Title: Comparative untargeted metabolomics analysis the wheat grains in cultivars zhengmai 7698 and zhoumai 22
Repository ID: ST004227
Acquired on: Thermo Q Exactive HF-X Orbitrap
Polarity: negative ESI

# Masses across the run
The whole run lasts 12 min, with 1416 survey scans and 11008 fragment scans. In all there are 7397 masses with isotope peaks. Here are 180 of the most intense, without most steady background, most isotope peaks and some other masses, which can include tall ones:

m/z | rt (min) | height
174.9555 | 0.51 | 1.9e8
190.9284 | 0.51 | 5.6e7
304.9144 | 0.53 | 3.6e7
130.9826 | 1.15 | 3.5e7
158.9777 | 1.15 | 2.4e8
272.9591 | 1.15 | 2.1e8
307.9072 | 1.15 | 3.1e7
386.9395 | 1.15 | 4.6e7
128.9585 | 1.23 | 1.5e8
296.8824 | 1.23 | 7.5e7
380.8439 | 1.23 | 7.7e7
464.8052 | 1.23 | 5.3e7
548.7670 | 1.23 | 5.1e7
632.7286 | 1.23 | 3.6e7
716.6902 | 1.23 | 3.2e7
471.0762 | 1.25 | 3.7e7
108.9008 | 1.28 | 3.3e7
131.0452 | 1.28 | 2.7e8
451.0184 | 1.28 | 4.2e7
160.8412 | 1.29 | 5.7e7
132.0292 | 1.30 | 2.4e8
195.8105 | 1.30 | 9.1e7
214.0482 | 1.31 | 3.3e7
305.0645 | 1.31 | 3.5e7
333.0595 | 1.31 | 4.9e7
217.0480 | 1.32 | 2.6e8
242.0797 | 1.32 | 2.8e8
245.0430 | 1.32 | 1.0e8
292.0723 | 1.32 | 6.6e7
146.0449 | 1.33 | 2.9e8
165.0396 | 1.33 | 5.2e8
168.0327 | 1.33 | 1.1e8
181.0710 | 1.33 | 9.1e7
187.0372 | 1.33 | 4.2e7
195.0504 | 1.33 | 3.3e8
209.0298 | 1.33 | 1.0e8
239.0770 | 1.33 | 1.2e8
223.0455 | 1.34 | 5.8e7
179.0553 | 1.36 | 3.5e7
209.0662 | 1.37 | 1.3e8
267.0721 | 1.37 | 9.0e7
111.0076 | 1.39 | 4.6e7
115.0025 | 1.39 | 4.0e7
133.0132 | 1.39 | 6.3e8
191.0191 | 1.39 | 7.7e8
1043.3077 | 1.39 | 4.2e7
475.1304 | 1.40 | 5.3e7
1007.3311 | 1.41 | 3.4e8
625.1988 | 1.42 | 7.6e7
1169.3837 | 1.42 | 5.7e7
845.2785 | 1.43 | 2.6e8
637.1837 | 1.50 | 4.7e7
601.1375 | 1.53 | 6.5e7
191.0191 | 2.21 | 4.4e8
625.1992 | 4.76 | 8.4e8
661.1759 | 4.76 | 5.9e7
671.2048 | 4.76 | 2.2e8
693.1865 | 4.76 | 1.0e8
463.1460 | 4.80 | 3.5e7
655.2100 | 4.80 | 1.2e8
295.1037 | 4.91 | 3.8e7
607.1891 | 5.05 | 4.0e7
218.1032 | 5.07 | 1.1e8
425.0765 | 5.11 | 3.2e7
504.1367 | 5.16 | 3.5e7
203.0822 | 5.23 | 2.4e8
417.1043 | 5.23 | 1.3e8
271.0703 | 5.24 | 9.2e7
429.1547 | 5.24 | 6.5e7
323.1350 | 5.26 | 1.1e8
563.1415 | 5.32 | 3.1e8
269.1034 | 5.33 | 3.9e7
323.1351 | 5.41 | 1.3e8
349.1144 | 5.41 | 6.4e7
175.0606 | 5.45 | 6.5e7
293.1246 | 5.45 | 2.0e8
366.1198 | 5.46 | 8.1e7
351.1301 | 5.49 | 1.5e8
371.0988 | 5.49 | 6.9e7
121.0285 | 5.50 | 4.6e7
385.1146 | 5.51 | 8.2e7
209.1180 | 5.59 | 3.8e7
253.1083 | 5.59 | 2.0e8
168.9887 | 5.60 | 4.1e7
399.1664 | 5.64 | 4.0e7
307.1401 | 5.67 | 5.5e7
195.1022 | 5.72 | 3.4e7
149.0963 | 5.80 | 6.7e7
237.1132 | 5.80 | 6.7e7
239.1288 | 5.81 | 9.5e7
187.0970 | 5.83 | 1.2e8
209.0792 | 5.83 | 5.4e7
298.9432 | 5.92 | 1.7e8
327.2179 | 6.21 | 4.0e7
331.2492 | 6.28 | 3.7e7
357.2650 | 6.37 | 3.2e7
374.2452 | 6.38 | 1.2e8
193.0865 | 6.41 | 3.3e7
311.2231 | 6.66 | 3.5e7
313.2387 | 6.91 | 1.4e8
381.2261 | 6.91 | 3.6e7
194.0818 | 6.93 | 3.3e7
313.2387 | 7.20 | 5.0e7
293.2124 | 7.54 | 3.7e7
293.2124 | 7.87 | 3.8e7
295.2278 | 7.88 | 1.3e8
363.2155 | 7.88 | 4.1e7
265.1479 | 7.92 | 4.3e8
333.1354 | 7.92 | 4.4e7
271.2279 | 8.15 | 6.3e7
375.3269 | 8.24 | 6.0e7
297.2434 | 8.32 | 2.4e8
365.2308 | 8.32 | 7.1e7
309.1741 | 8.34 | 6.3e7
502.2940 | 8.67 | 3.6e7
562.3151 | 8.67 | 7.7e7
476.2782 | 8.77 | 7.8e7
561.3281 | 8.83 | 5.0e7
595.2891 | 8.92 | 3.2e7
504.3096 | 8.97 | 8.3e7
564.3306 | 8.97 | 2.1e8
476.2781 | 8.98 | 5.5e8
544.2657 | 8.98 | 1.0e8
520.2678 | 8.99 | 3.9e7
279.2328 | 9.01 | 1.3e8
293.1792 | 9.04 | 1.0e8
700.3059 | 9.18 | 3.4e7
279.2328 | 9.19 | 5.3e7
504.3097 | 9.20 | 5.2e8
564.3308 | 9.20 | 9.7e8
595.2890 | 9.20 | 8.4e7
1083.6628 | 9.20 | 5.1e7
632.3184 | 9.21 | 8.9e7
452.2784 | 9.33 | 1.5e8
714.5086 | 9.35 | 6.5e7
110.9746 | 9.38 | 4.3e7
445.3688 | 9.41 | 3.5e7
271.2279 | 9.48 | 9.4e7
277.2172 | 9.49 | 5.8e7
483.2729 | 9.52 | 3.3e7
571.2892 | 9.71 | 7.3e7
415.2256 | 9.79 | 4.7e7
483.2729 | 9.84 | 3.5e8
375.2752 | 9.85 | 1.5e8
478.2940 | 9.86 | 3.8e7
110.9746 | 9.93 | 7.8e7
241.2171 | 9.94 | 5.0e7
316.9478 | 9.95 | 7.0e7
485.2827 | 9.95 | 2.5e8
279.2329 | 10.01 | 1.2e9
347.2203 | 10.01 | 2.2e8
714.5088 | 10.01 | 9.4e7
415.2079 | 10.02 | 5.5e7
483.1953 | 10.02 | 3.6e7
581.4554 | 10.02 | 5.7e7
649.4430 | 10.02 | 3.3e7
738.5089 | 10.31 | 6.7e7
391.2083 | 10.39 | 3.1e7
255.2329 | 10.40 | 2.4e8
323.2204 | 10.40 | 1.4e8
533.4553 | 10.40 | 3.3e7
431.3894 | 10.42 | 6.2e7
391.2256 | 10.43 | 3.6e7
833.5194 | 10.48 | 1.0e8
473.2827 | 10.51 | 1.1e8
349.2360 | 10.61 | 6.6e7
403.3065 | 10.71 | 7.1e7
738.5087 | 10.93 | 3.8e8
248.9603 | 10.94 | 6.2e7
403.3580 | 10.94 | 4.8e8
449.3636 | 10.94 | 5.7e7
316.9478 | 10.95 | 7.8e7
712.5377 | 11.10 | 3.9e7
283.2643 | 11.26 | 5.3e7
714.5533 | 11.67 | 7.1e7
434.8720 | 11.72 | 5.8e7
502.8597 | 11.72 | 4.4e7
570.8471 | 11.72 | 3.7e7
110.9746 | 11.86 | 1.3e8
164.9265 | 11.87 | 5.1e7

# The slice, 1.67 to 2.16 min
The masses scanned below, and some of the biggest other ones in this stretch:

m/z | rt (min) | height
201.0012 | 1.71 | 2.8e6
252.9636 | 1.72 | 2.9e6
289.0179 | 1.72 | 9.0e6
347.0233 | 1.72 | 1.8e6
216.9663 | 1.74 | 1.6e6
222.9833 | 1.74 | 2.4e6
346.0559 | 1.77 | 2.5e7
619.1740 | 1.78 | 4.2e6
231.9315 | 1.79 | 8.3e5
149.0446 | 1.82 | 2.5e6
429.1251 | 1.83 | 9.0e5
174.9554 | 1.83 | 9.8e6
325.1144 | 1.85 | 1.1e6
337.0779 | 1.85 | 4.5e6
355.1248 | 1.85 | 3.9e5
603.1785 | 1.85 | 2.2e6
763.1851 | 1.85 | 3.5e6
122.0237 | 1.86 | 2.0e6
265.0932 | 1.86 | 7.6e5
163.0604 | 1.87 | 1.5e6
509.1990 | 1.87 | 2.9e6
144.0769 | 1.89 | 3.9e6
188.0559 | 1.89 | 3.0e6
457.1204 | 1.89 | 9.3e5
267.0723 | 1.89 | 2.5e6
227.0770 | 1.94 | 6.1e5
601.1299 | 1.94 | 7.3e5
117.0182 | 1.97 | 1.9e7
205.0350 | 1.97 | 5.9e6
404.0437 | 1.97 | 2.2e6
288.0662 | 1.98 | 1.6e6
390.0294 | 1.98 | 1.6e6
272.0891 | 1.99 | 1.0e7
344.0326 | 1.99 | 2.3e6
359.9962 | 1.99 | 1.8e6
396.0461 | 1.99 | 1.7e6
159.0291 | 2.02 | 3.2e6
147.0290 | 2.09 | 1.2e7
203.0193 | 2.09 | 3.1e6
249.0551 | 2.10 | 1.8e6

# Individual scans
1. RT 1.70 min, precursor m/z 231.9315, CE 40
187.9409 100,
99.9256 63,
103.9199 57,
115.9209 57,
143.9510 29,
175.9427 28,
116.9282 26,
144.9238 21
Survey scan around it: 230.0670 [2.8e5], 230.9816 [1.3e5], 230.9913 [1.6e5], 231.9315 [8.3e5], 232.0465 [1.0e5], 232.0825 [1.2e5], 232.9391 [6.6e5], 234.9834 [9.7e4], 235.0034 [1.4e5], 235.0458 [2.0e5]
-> Likely inorganic or metal-containing ion. (p = 0.80)

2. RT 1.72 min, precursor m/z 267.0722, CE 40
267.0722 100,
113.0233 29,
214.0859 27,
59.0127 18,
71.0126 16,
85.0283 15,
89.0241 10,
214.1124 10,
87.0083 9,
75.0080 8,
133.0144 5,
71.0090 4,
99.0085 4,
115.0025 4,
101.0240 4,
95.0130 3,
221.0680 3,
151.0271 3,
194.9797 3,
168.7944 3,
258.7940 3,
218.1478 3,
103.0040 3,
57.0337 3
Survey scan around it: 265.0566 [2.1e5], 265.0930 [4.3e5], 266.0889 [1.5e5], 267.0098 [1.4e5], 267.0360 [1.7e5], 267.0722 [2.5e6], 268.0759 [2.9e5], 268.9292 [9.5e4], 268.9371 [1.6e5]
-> Precursor loses C6H12O6 to 87.0083.

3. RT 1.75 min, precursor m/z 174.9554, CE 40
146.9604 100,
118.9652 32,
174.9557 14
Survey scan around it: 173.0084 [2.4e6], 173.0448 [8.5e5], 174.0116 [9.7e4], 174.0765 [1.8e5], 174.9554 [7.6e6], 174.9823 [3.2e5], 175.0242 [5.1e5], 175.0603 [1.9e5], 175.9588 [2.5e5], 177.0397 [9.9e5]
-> Likely inorganic or metal-containing ion. (p = 0.80)

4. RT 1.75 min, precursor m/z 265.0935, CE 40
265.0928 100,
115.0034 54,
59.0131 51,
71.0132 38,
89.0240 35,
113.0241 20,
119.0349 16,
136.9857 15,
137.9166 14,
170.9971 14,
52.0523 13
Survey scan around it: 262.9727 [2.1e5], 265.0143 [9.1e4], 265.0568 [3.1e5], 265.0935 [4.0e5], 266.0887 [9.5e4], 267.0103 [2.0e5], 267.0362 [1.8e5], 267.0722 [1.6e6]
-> Ranked ion formulas (unconfirmed): C10H17O8- 0.73; C11H13N4O4- 0.10. The first would be C10H18O8 as [M-H]-. If C10H17O8-: fragment formulas: 119.0349 C4H7O4-, 115.0034 C4H3O4-, 113.0241 C5H5O3-, 89.0240 C3H5O3-, 71.0132 C3H3O2-, 59.0131 C2H3O2-. Precursor loses C6H10O4 to 119.0349.

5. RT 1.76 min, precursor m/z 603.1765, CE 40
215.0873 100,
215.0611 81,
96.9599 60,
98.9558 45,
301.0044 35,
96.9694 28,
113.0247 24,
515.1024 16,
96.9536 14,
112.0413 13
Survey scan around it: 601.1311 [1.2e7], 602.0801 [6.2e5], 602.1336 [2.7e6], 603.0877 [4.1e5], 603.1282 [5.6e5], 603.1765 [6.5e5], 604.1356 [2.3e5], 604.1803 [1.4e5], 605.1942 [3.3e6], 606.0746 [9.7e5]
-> Tentative composition C22H35O19-. This scan alone may not settle the call. The spectrum may be mixed.

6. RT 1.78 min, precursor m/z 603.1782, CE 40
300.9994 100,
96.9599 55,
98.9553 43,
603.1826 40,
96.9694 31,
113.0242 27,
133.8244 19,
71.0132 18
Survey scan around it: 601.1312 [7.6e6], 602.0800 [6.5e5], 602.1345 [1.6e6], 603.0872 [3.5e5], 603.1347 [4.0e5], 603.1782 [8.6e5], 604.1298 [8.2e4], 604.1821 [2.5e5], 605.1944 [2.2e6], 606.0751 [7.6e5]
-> Tentative composition C22H35O19-. This scan alone may not settle the call.

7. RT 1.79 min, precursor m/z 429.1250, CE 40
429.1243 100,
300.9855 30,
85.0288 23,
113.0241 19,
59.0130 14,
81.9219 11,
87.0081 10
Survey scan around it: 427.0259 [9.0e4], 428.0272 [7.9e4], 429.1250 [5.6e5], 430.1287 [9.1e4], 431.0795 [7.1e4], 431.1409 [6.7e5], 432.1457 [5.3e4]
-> Tentative composition C15H25O14-. (p = 0.65).
Peaks:
  429.1243 C15H25O14- precursor
  113.0241 C5H5O3-
  87.0081 C3H3O3-
  85.0288 C4H5O2-
  59.0130 C2H3O2-

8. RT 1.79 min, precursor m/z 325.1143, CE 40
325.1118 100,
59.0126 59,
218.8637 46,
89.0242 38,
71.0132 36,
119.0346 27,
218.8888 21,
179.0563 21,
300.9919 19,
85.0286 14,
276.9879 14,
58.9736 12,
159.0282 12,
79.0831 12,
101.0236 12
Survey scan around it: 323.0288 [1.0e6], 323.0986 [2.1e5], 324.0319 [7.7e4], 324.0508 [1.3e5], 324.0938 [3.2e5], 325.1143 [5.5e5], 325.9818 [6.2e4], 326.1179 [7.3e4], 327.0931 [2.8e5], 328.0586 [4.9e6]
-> Ion C12H21O10-, likely [M-H]- of C12H22O10; structure open. (p = 0.87).
Structure candidates for C12H22O10 [M-H]-, most likely first:
  Neohesperidose, CC1OC(OC2C(O)OC(CO)C(O)C2O)C(O)C(O)C1O: 29%
  Robinose, CC1OC(OCC2OC(O)C(O)C(O)C2O)C(O)C(O)C1O: 11%
  OCC1OC(OCC2OCC(O)C(O)C2O)C(O)C(O)C1O: 5%
  OCC1OC(OC2OC(CO)C(O)C(O)C2O)C(O)CC1O: 4%
  OCC1OC(OC2C(CO)OC(O)C(O)C2O)CC(O)C1O: 3%
  other: 48%
Peaks:
  325.1118 C12H21O10- precursor
  159.0282 C6H7O5- (C6H14O5 lost)
  119.0346 C4H7O4-
  101.0236 C4H5O3-
  89.0242 C3H5O3-
  85.0286 C4H5O2-
  71.0132 C3H3O2-
  59.0126 C2H3O2-

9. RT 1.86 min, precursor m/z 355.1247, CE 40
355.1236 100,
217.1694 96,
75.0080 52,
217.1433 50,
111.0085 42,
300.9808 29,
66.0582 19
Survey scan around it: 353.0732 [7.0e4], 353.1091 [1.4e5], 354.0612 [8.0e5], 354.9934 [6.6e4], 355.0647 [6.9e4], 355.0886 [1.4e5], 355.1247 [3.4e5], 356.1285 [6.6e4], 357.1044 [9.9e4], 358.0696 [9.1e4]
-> Tentative composition C13H23O11-. Another ion of the same compound would help confirm this.

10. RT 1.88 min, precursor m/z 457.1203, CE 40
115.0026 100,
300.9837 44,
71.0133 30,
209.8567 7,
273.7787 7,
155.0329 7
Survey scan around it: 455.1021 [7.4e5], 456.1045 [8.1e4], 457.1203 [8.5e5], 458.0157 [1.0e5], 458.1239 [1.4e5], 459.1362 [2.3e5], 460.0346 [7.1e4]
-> The ion is C16H25O15-. (p = 0.97).
Peaks:
  155.0329 C7H7O4-
  115.0026 C4H3O4-
  71.0133 C3H3O2-

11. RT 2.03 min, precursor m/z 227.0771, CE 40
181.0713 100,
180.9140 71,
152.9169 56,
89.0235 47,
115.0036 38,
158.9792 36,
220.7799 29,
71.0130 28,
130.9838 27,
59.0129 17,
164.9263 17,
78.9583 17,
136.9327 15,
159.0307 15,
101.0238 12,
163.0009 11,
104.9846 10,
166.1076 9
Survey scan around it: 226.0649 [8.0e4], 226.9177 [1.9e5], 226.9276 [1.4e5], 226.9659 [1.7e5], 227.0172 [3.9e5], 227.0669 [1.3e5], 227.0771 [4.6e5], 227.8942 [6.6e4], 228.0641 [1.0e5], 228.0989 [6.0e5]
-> The ion is C7H15O8-. The spectrum may be mixed.

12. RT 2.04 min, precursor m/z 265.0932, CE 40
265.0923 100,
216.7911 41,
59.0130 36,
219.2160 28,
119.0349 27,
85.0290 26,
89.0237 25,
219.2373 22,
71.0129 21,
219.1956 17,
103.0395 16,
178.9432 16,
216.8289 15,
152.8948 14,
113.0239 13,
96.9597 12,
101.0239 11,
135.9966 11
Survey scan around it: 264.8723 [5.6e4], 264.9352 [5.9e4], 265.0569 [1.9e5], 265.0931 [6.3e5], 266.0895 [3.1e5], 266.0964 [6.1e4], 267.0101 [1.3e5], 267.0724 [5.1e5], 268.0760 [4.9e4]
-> The ion is C10H17O8-.

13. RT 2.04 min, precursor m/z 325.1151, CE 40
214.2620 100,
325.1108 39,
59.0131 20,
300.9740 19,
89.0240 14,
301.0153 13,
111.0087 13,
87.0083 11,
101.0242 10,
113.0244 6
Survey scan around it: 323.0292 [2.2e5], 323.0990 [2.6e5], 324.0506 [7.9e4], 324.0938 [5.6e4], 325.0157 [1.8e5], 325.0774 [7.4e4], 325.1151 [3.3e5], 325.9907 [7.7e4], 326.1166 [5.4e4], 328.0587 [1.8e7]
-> Tentative composition C12H21O10-. This scan alone may not settle the call. Much of the strong signal is not assigned to this ion.

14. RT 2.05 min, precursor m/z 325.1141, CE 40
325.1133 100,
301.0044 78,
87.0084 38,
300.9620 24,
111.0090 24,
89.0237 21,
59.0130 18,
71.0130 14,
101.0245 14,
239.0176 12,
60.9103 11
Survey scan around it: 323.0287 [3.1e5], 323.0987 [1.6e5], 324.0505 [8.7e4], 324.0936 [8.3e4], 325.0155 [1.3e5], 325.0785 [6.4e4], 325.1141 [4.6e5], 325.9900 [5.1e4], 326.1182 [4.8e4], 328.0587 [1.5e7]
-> Tentative composition C12H21O10-. This scan alone may not settle the call.

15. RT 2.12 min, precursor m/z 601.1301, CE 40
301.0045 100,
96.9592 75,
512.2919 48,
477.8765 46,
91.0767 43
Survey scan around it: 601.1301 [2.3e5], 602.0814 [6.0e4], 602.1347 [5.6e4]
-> Likely inorganic or metal-containing ion. This scan alone may not settle the call. (p = 0.78)

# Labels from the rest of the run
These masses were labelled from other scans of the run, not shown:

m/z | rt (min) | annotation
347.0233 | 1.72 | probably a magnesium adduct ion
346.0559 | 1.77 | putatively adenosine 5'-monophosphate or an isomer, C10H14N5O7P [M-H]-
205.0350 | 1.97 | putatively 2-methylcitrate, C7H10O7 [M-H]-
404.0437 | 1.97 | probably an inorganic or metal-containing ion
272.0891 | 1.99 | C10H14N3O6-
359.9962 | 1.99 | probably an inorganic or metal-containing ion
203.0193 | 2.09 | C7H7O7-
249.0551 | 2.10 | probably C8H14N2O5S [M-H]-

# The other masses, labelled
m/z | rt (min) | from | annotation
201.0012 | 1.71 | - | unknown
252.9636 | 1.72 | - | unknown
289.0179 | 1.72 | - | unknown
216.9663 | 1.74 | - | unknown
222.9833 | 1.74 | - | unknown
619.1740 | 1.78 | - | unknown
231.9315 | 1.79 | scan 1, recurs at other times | probably an inorganic or metal-containing ion (perhaps background, or a peak's tail)
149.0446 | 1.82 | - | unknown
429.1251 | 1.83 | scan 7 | tentatively C15H25O14-
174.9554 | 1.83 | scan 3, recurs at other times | probably an inorganic or metal-containing ion (perhaps background, or a peak's tail)
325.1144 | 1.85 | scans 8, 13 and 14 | probably C12H22O10 [M-H]-
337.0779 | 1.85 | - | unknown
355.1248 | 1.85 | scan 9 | tentatively C13H23O11-
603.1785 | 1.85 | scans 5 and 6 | tentatively C22H35O19- (the spectrum may be mixed)
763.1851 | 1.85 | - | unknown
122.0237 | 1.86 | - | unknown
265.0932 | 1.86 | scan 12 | probably C10H17O8-
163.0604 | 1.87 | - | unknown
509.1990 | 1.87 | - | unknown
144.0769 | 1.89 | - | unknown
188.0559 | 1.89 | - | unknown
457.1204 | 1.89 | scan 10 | C16H25O15-
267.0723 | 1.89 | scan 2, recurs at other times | unknown (perhaps background, or a peak's tail)
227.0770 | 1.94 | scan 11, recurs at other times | probably C7H15O8- (the spectrum may be mixed) (perhaps background, or a peak's tail)
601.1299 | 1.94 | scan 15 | probably an inorganic or metal-containing ion
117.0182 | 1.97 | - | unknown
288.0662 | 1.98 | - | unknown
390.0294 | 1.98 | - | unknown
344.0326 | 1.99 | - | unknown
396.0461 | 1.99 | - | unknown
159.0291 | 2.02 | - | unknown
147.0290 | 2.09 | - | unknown